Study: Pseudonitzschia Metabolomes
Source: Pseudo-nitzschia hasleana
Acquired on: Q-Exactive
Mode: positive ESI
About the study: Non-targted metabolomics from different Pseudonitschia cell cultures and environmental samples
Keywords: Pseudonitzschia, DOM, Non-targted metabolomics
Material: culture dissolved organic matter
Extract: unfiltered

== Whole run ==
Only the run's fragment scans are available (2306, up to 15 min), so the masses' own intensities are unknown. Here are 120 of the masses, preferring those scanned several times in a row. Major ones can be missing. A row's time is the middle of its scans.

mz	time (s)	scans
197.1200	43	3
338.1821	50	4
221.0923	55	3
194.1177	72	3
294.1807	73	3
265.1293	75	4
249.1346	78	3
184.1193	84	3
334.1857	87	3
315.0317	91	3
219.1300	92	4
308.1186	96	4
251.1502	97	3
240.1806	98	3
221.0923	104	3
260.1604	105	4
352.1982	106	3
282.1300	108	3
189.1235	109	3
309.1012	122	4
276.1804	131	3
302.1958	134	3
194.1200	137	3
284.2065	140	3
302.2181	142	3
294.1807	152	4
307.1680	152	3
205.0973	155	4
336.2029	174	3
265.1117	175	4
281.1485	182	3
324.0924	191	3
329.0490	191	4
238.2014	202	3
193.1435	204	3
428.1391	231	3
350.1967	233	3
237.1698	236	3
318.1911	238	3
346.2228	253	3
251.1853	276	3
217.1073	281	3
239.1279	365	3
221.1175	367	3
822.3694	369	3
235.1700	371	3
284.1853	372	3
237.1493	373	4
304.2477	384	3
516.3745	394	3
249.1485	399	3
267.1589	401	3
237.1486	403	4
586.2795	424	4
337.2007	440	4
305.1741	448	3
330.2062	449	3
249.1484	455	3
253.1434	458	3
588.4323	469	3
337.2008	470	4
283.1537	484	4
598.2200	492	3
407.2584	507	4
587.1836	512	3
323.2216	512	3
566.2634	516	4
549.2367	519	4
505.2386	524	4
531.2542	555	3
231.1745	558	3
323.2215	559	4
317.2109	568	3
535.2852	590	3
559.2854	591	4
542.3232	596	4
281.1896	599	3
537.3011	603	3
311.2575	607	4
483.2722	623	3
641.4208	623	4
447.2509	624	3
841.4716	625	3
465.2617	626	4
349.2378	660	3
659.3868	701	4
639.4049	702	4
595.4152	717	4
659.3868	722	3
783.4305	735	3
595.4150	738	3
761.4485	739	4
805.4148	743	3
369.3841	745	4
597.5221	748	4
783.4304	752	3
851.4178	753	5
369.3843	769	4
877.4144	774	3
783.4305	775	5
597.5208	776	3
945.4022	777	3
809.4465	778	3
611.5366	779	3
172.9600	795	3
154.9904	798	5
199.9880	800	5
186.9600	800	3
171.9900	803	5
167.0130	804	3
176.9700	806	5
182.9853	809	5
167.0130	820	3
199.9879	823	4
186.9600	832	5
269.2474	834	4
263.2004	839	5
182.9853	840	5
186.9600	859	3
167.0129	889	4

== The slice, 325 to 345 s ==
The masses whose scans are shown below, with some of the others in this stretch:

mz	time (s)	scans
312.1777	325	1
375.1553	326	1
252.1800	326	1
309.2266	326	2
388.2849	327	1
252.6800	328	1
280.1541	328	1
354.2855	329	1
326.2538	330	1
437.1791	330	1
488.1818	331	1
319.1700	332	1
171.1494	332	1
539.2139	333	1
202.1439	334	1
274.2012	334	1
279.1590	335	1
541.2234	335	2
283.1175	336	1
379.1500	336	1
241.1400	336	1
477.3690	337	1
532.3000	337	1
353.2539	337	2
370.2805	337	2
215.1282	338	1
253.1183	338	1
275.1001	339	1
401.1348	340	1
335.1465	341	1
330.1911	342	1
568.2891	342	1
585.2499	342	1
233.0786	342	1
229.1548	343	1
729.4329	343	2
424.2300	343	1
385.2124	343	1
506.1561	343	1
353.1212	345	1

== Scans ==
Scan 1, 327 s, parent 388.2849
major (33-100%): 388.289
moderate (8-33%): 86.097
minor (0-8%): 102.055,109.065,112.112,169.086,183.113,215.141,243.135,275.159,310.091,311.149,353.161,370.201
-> By mass alone: 112.112 C7H14N+, 109.065 C7H9O+, 102.055 C4H8NO2+, 86.097 C5H12N+. Possible markers: 86.097 (leucine or isoleucine immonium).

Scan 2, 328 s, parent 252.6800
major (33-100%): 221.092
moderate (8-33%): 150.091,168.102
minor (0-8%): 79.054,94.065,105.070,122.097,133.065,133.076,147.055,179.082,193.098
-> No confident match or formula.

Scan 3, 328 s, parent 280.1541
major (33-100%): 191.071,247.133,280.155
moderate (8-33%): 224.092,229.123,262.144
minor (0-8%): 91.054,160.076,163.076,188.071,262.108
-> Tentative composition C15H22NO4+.

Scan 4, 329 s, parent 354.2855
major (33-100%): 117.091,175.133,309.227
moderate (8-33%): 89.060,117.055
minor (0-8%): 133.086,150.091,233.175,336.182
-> Tentative composition C17H40NO6+.
Annotated peaks: 89.060 = C4H9O2+ | 117.055 = C5H9O3+ | 117.091 = C6H13O2+ | 133.086 = C6H13O3+ | 150.091 = C9H12NO+ | 175.133 = C9H19O3+ | 309.227 = C15H33O6+ (C2H7N lost)

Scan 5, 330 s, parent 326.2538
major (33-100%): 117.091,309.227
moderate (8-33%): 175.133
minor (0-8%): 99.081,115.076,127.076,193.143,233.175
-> [M+NH4]+ of C15H32O6; a weak lead is PPG (5), CC(O)COC(C)COC(C)COC(C)COC(C)CO or something close to it. Likely class: Organooxygen compounds.
Candidates for C15H32O6 [M+NH4]+, with the chance of each: PPG (5), CC(O)COC(C)COC(C)COC(C)COC(C)CO: 33% | OCCCOCCCOCCCOCCCOCCCO: 22% | CC(O)COCC(C)OCC(C)OCC(C)OCC(C)O (in silico): 6% | CC(O)COC(C)COCC(C)OCC(C)OCC(C)O: 4% | CC(O)COCC(C)OC(C)COCC(C)OC(C)CO: 3% | not listed: 32%
Annotated peaks: 99.081 = C6H11O+ | 115.076 = C6H11O2+ | 117.091 = C6H13O2+ | 127.076 = C7H11O2+ | 175.133 = C9H19O3+ | 193.143 = C9H21O4+ (C6H15NO2 lost) | 233.175 = C12H25O4+ | 309.227 = C15H33O6+ (NH3 lost)

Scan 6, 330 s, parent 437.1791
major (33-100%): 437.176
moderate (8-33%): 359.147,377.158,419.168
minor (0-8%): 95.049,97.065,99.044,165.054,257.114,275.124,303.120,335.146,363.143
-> Tentative composition C20H30NaO9+.
Annotated peaks: 95.049 = C6H7O+ | 97.065 = C6H9O+ | 99.044 = C5H7O2+ | 165.054 = C9H9O3+ | 275.124 = C14H20NaO4+ (C6H10O5 lost) | 303.120 = C15H20NaO5+ (C5H10O4 lost) | 335.146 = C16H24NaO6+ (C4H6O3 lost) | 359.147 = C18H24NaO6+ (C2H6O3 lost) | 363.143 = C19H23O7+ | 377.158 = C18H26NaO7+ (C2H4O2 lost) | 419.168 = C20H28NaO8+ (H2O lost) | 437.176 = C20H30NaO9+ precursor

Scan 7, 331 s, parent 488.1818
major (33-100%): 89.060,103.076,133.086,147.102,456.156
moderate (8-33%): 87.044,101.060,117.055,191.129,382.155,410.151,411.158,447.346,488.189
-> Losses from the precursor: CH4O to 456.156. By mass alone: 147.102 C7H15O3+, 133.086 C6H13O3+, 117.055 C5H9O3+, 103.076 C5H11O2+, 101.060 C5H9O2+, 89.060 C4H9O2+, 87.044 C4H7O2+. Possible markers: 133.086 (polyethylene glycol unit), 89.060 (polyethylene glycol unit). Formula candidates: C27H26N3O6+, score 0.28.

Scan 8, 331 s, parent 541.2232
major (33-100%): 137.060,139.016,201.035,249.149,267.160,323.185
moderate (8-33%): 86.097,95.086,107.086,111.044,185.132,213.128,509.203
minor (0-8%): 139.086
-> By mass alone: 111.044 C6H7O2+, 107.086 C8H11+, 95.086 C7H11+, 86.097 C5H12N+.

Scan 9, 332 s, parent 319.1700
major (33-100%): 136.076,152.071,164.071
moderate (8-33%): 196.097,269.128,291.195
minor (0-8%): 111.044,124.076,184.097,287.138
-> By mass alone: 124.076 C7H10NO+, 111.044 C6H7O2+.

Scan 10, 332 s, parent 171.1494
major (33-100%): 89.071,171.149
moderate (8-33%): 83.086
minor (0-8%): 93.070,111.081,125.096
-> Likely formula C9H18N2O ([M+H]+, ion C9H19N2O+).
Candidates for C9H18N2O [M+H]+, with the chance of each: 3-Cyclohexyl-1,1-dimethylurea, CN(C)C(=O)NC1CCCCC1: 24% | 1-Cyclohexyl-3-ethylurea, CCNC(=O)NC1CCCCC1: 5% | not listed: 71%
Annotated peaks: 83.086 = C6H11+ (C3H8N2O lost) | 89.071 = C3H9N2O+ (C6H10 lost) | 93.070 = C7H9+ | 111.081 = C7H11O+ (C2H8N2 lost) | 125.096 = C8H13O+ (CH6N2 lost) | 171.149 = C9H19N2O+ precursor

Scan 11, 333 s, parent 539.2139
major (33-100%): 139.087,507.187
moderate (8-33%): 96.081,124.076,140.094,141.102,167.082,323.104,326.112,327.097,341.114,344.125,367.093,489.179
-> Likely formula C27H30N4O8 ([M+H]+, ion C27H31N4O8+).
Annotated peaks: 96.081 = C6H10N+ | 124.076 = C7H10NO+ | 139.087 = C7H11N2O+ | 141.102 = C7H13N2O+ | 167.082 = C8H11N2O2+ | 323.104 = C18H15N2O4+ | 326.112 = C14H18N2O7+• | 327.097 = C17H15N2O5+ | 341.114 = C18H17N2O5+ (C9H14N2O3 lost) | 344.125 = C17H18N3O5+ (C10H13NO3 lost) | 367.093 = C19H15N2O6+ (C8H16N2O2 lost) | 489.179 = C26H25N4O6+ | 507.187 = C26H27N4O7+ (CH4O lost)

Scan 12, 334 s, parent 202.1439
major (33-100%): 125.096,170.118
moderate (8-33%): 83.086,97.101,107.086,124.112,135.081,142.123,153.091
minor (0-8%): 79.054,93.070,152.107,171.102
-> Composition C10H20NO3+; not identified further. Likely class: Fatty Acyls.
Annotated peaks: 79.054 = C6H7+ | 83.086 = C6H11+ (C4H9NO3 lost) | 93.070 = C7H9+ | 97.101 = C7H13+ (C3H7NO3 lost) | 107.086 = C8H11+ | 124.112 = C8H14N+ (C2H6O3 lost) | 125.096 = C8H13O+ (C2H7NO2 lost) | 135.081 = C9H11O+ | 142.123 = C8H16NO+ (C2H4O2 lost) | 152.107 = C9H14NO+ | 153.091 = C9H13O2+ | 170.118 = C9H16NO2+ (CH4O lost) | 171.102 = C9H15O3+ (CH5N lost)

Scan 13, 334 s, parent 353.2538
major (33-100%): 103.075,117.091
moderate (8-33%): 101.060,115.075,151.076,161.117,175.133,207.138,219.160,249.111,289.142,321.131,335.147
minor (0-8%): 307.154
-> Likely formula C17H36O7 ([M+H]+, ion C17H37O7+).
Annotated peaks: 101.060 = C5H9O2+ | 103.075 = C5H11O2+ | 115.075 = C6H11O2+ | 117.091 = C6H13O2+ | 151.076 = C9H11O2+ | 161.117 = C8H17O3+ (C9H20O4 lost) | 175.133 = C9H19O3+ (C8H18O4 lost) | 219.160 = C11H23O4+ (C6H14O3 lost)

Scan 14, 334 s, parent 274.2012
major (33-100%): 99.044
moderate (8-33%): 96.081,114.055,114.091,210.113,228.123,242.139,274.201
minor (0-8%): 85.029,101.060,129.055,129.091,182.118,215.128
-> Composition C14H28NO4+; not identified further.
Annotated peaks: 85.029 = C4H5O2+ (C10H23NO2 lost) | 96.081 = C6H10N+ (C8H18O4 lost) | 99.044 = C5H7O2+ (C9H21NO2 lost) | 101.060 = C5H9O2+ (C9H19NO2 lost) | 114.055 = C5H8NO2+ (C9H20O2 lost) | 114.091 = C6H12NO+ (C8H16O3 lost) | 129.055 = C6H9O3+ (C8H19NO lost) | 129.091 = C7H13O2+ (C7H15NO2 lost) | 215.128 = C11H19O4+ (C3H9N lost) | 274.201 = C14H28NO4+ precursor

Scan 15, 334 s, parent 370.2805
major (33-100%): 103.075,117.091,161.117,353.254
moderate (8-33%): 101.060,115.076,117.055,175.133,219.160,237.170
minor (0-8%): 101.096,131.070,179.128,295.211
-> Elutes with scan 13, and together they fit one molecule, C17H36O7, as [M+H]+ there and [M+NH4]+ here. So this ion is probably C17H40NO7+.
Candidates for C17H36O7 [M+NH4]+, with the chance of each: CC(O)COC(C)COC(C)COC(C)COC(C)COCCO (in silico): 7% | OCCCOCCCOCCCOCCCOCCOCCCO (in silico): 3% | not listed: 90%
Annotated peaks: 101.060 = C5H9O2+ | 101.096 = C6H13O+ | 103.075 = C5H11O2+ | 115.076 = C6H11O2+ | 117.055 = C5H9O3+ | 117.091 = C6H13O2+ | 131.070 = C6H11O3+ | 161.117 = C8H17O3+ | 175.133 = C9H19O3+ | 179.128 = C8H19O4+ (C9H21NO3 lost) | 237.170 = C11H25O5+ (C6H15NO2 lost) | 295.211 = C14H31O6+ (C3H9NO lost) | 353.254 = C17H37O7+ (NH3 lost)

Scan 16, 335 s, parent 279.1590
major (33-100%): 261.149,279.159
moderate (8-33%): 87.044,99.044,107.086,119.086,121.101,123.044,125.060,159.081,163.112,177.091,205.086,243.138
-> Likely formula C16H22O4 ([M+H]+, ion C16H23O4+).
Annotated peaks: 87.044 = C4H7O2+ (C12H16O2 lost) | 99.044 = C5H7O2+ (C11H16O2 lost) | 107.086 = C8H11+ (C8H12O4 lost) | 119.086 = C9H11+ (C7H12O4 lost) | 121.101 = C9H13+ (C7H10O4 lost) | 123.044 = C7H7O2+ (C9H16O2 lost) | 125.060 = C7H9O2+ (C9H14O2 lost) | 159.081 = C11H11O+ (C5H12O3 lost) | 163.112 = C11H15O+ (C5H8O3 lost) | 177.091 = C11H13O2+ (C5H10O2 lost) | 205.086 = C12H13O3+ (C4H10O lost) | 243.138 = C16H19O2+ (2 H2O lost) | 261.149 = C16H21O3+ (H2O lost) | 279.159 = C16H23O4+ precursor

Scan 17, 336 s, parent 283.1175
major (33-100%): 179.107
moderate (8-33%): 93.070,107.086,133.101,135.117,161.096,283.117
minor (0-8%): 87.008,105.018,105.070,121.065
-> Likely formula C14H18O6 ([M+H]+, ion C14H19O6+).
Annotated peaks: 87.008 = C3H3O3+ (C11H16O3 lost) | 93.070 = C7H9+ (C7H10O6 lost) | 105.018 = C3H5O4+ (C11H14O2 lost) | 105.070 = C8H9+ (C6H10O6 lost) | 107.086 = C8H11+ (C6H8O6 lost) | 121.065 = C8H9O+ (C6H10O5 lost) | 133.101 = C10H13+ (C4H6O6 lost) | 135.117 = C10H15+ (C4H4O6 lost) | 161.096 = C11H13O+ (C3H6O5 lost) | 179.107 = C11H15O2+ (C3H4O4 lost) | 283.117 = C14H19O6+ precursor

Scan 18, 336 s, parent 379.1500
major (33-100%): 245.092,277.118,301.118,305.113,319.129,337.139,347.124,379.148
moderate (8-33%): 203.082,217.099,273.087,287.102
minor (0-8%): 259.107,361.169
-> Likely formula C18H22N2O7 ([M+H]+, ion C18H23N2O7+).
Annotated peaks: 203.082 = C11H11N2O2+ (C7H12O5 lost) | 245.092 = C13H13N2O3+ (C5H10O4 lost) | 273.087 = C14H13N2O4+ (C4H10O3 lost) | 277.118 = C14H17N2O4+ (C4H6O3 lost) | 287.102 = C15H15N2O4+ (C3H8O3 lost) | 301.118 = C16H17N2O4+ (C2H6O3 lost) | 305.113 = C15H17N2O5+ (C3H6O2 lost) | 319.129 = C16H19N2O5+ (C2H4O2 lost) | 337.139 = C16H21N2O6+ (C2H2O lost) | 347.124 = C17H19N2O6+ (CH4O lost) | 379.148 = C18H23N2O7+ precursor

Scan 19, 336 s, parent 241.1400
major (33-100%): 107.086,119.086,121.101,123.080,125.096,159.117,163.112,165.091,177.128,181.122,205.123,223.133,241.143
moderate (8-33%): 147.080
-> No confident match or formula.

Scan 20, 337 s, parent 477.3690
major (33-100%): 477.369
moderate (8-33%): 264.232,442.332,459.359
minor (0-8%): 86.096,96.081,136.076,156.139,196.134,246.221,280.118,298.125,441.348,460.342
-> Composition C28H49N2O4+; not identified further.
Annotated peaks: 86.096 = C5H12N+ | 96.081 = C6H10N+ | 136.076 = C8H10NO+ | 156.139 = C9H18NO+ | 196.134 = C11H18NO2+ | 246.221 = C17H28N+ | 264.232 = C17H30NO+ | 441.348 = C28H45N2O2+ (2 H2O lost) | 442.332 = C28H44NO3+ (H2O + NH3 lost) | 459.359 = C28H47N2O3+ (H2O lost) | 460.342 = C28H46NO4+ (NH3 lost) | 477.369 = C28H49N2O4+ precursor

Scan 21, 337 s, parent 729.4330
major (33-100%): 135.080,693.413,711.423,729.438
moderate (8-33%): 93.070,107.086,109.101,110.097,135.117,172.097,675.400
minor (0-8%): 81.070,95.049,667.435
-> Likely formula C40H60N2O10 ([M+H]+, ion C40H61N2O10+).
Annotated peaks: 81.070 = C6H9+ | 93.070 = C7H9+ | 95.049 = C6H7O+ | 107.086 = C8H11+ | 109.101 = C8H13+ | 110.097 = C7H12N+ | 135.080 = C9H11O+ | 135.117 = C10H15+ | 172.097 = C8H14NO3+ | 667.435 = C39H59N2O7+ (CH2O3 lost) | 675.400 = C40H55N2O7+ (3 H2O lost) | 693.413 = C40H57N2O8+ (2 H2O lost) | 711.423 = C40H59N2O9+ (H2O lost) | 729.438 = C40H61N2O10+ precursor

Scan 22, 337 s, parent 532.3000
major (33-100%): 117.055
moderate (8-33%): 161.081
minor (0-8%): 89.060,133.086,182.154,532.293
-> By mass alone: 161.081 C7H13O4+, 117.055 C5H9O3+, 89.060 C4H9O2+.

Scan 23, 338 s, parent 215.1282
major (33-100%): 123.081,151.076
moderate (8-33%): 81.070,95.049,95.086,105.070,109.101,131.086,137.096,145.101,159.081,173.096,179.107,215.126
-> Composition C11H19O4+; not identified further.
Annotated peaks: 81.070 = C6H9+ (C5H10O4 lost) | 95.049 = C6H7O+ (C5H12O3 lost) | 95.086 = C7H11+ (C4H8O4 lost) | 105.070 = C8H9+ | 109.101 = C8H13+ (C3H6O4 lost) | 123.081 = C8H11O+ (C3H8O3 lost) | 131.086 = C10H11+ | 137.096 = C9H13O+ (C2H6O3 lost) | 151.076 = C9H11O2+ | 179.107 = C11H15O2+ (2 H2O lost) | 215.126 = C11H19O4+ precursor

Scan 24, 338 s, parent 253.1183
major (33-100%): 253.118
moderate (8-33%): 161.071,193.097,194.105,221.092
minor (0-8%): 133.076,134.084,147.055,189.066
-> Likely formula C12H16N2O4 ([M+H]+, ion C12H17N2O4+).
Candidates for C12H16N2O4 [M+H]+, with the chance of each: methyl 3-[5-(3-methoxy-3-oxopropyl)pyrazin-2-yl]propanoate, COC(=O)CCc1cnc(CCC(=O)OC)cn1: 11% | not listed: 89%
Annotated peaks: 133.076 = C8H9N2+ (C4H8O4 lost) | 147.055 = C8H7N2O+ (C4H10O3 lost) | 161.071 = C9H9N2O+ (C3H8O3 lost) | 189.066 = C10H9N2O2+ | 193.097 = C10H13N2O2+ (C2H4O2 lost) | 194.105 = C10H14N2O2+• | 221.092 = C11H13N2O3+ (CH4O lost) | 253.118 = C12H17N2O4+ precursor

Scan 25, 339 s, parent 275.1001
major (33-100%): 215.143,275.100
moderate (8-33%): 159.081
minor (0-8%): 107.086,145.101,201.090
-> Elutes with scan 24, and together they fit one molecule, C12H16N2O4, as [M+H]+ there and [M+Na]+ here. The ion is then C12H16N2NaO4+.

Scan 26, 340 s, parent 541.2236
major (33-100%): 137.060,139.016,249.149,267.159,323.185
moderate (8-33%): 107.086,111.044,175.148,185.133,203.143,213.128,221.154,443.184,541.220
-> By mass alone: 111.044 C6H7O2+, 107.086 C8H11+.

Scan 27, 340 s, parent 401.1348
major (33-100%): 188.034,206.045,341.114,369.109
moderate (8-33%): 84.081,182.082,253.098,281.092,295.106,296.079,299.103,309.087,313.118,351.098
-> Likely formula C20H20N2O7 ([M+H]+, ion C20H21N2O7+).
Annotated peaks: 84.081 = C5H10N+ | 182.082 = C9H12NO3+ | 188.034 = C10H6NO3+ | 206.045 = C10H8NO4+ (C10H13NO3 lost) | 253.098 = C15H13N2O2+ (C5H8O5 lost) | 281.092 = C16H13N2O3+ (C4H8O4 lost) | 295.106 = C14H17NO6+• | 296.079 = C16H12N2O4+• | 299.103 = C16H15N2O4+ (C4H6O3 lost) | 309.087 = C17H13N2O4+ (C3H8O3 lost) | 313.118 = C17H17N2O4+ (C3H4O3 lost) | 341.114 = C18H17N2O5+ (C2H4O2 lost) | 351.098 = C19H15N2O5+ | 369.109 = C19H17N2O6+ (CH4O lost)

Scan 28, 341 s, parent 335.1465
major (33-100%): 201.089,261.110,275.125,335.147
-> Likely formula C16H24O6 ([M+Na]+, ion C16H24NaO6+).
Annotated peaks: 201.089 = C11H14NaO2+ (C5H10O4 lost) | 261.110 = C13H18NaO4+ (C3H6O2 lost) | 275.125 = C14H20NaO4+ (C2H4O2 lost) | 335.147 = C16H24NaO6+ precursor

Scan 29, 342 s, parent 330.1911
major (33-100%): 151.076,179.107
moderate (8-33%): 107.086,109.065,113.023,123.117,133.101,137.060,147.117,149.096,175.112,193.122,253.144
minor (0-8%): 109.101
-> Elutes with scan 28, and the two masses fit one molecule, C16H24O6, as [M+Na]+ there and [M+NH4]+ here. That would make the ion C16H28NO6+.
Annotated peaks: 107.086 = C8H11+ | 109.065 = C7H9O+ | 109.101 = C8H13+ | 113.023 = C5H5O3+ | 123.117 = C9H15+ | 133.101 = C10H13+ (C6H15NO6 lost) | 137.060 = C8H9O2+ (C8H19NO4 lost) | 147.117 = C11H15+ (C5H13NO6 lost) | 149.096 = C10H13O+ (C6H15NO5 lost) | 151.076 = C9H11O2+ (C7H17NO4 lost) | 175.112 = C12H15O+ | 179.107 = C11H15O2+ (C5H13NO4 lost) | 193.122 = C12H17O2+ (C4H11NO4 lost) | 253.144 = C14H21O4+ (C2H7NO2 lost)

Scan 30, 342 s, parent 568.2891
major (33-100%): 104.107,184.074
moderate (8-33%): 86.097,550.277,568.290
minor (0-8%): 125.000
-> Formula candidates: C30H43NNaO8+, score 0.77. Top candidate: [M+Na]+ of C30H43NO8. Assuming C30H43NNaO8+: assigned ions: 550.277 C30H41NNaO7+, 104.107 C5H14NO+, 86.097 C5H12N+.

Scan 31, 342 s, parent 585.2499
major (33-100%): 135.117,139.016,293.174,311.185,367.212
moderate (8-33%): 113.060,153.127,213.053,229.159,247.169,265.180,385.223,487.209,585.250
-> By mass alone: 153.127 C10H17O+, 135.117 C10H15+, 113.060 C6H9O2+. Formula candidates: C27H46KO9S+, score 0.09.

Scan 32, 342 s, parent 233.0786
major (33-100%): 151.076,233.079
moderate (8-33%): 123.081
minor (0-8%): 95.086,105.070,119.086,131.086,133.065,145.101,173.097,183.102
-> Tentative composition C11H14NaO4+.
Annotated peaks: 95.086 = C7H11+ (C4H3NaO4 lost) | 105.070 = C8H9+ (C3H5NaO4 lost) | 119.086 = C9H11+ (C2H3NaO4 lost) | 123.081 = C8H11O+ (C3H3NaO3 lost) | 131.086 = C10H11+ (CH3NaO4 lost) | 133.065 = C9H9O+ (C2H5NaO3 lost) | 151.076 = C9H11O2+ (C2H3NaO2 lost) | 233.079 = C11H14NaO4+ precursor

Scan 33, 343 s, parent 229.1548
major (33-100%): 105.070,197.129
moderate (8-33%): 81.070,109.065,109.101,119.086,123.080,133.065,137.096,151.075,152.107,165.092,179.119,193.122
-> Likely formula C11H20N2O3 ([M+H]+, ion C11H21N2O3+).
Candidates for C11H20N2O3 [M+H]+, with the chance of each: Desthiobiotin methyl ester, COC(=O)CCCCCC1NC(=O)NC1C: 26% | not listed: 74%
Annotated peaks: 81.070 = C6H9+ (C5H12N2O3 lost) | 105.070 = C8H9+ | 109.065 = C7H9O+ (C4H12N2O2 lost) | 109.101 = C8H13+ (C3H8N2O3 lost) | 119.086 = C9H11+ | 123.080 = C8H11O+ (C3H10N2O2 lost) | 133.065 = C9H9O+ | 137.096 = C9H13O+ (C2H8N2O2 lost) | 151.075 = C9H11O2+ | 152.107 = C9H14NO+ (C2H7NO2 lost) | 165.092 = C10H13O2+ | 179.119 = C10H15N2O+ | 197.129 = C10H17N2O2+ (CH4O lost)

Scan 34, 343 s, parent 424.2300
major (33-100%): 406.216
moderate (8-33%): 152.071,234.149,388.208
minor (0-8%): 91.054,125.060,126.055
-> Losses from the precursor: 2 H2O to 388.208. By mass alone: 152.071 C8H10NO2+, 126.055 C6H8NO2+, 125.060 C7H9O2+, 91.054 C7H7+.

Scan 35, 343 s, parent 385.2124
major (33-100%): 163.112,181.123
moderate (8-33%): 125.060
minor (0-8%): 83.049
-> By mass alone: 163.112 C11H15O+, 125.060 C7H9O2+.

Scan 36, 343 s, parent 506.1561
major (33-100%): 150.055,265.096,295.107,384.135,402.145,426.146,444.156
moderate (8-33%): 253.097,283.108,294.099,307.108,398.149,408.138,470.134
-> Likely metal adduct ion.

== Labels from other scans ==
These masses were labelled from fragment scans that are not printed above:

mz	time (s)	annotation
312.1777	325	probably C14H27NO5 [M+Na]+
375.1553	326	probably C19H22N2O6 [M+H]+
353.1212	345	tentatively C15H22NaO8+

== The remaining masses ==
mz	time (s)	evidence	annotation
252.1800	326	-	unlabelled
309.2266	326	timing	probably [M+H]+ of the molecule that gives 326.2538 (tentatively PPG (5) or an isomer), usually a lab contaminant
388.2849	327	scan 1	unlabelled
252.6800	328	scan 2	unlabelled
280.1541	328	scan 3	tentatively C15H22NO4+
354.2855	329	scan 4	tentatively C17H40NO6+
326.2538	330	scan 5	tentatively PPG (5) or an isomer, C15H32O6 [M+NH4]+, usually a lab contaminant
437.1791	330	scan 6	tentatively C20H30NaO9+
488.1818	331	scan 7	unlabelled
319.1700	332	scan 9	unlabelled
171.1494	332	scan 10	probably C9H18N2O [M+H]+
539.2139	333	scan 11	probably C27H30N4O8 [M+H]+
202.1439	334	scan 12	C10H20NO3+
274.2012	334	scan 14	C14H28NO4+
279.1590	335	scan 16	probably C16H22O4 [M+H]+
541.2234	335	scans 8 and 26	unlabelled
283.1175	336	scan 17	probably C14H18O6 [M+H]+
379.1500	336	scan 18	probably C18H22N2O7 [M+H]+
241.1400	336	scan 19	unlabelled
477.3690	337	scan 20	C28H49N2O4+
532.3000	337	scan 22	unlabelled
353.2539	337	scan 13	probably C17H36O7 [M+H]+
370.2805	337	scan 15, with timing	probably [M+NH4]+ of the molecule that gives 353.2539 (C17H36O7)
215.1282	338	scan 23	C11H19O4+
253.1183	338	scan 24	probably C12H16N2O4 [M+H]+
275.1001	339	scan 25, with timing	probably [M+Na]+ of the molecule that gives 253.1183 (C12H16N2O4)
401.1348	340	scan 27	probably C20H20N2O7 [M+H]+
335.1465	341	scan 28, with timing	probably [M+Na]+ of the molecule that gives 330.1911 (C16H24O6)
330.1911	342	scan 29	probably C16H24O6 [M+NH4]+
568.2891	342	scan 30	unlabelled
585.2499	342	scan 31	unlabelled
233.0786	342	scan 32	tentatively C11H14NaO4+
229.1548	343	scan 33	probably C11H20N2O3 [M+H]+
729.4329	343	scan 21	probably C40H60N2O10 [M+H]+
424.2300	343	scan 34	unlabelled
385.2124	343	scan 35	unlabelled
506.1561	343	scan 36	probably a metal adduct ion

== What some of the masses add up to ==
- At 330 s, 2 masses probably come from one molecule, tentatively PPG (5) or an isomer (C15H32O6), usually a lab contaminant: 326.2538 [M+NH4]+ and 309.2266 [M+H]+.
- At 337 s, 2 masses probably come from one molecule, C17H36O7: 353.2539 [M+H]+ and 370.2805 [M+NH4]+.
- At 338 s, 2 masses probably come from one molecule, C12H16N2O4: 253.1183 [M+H]+ and 275.1001 [M+Na]+.
- At 342 s, 2 masses probably come from one molecule, C16H24O6: 330.1911 [M+NH4]+ and 335.1465 [M+Na]+.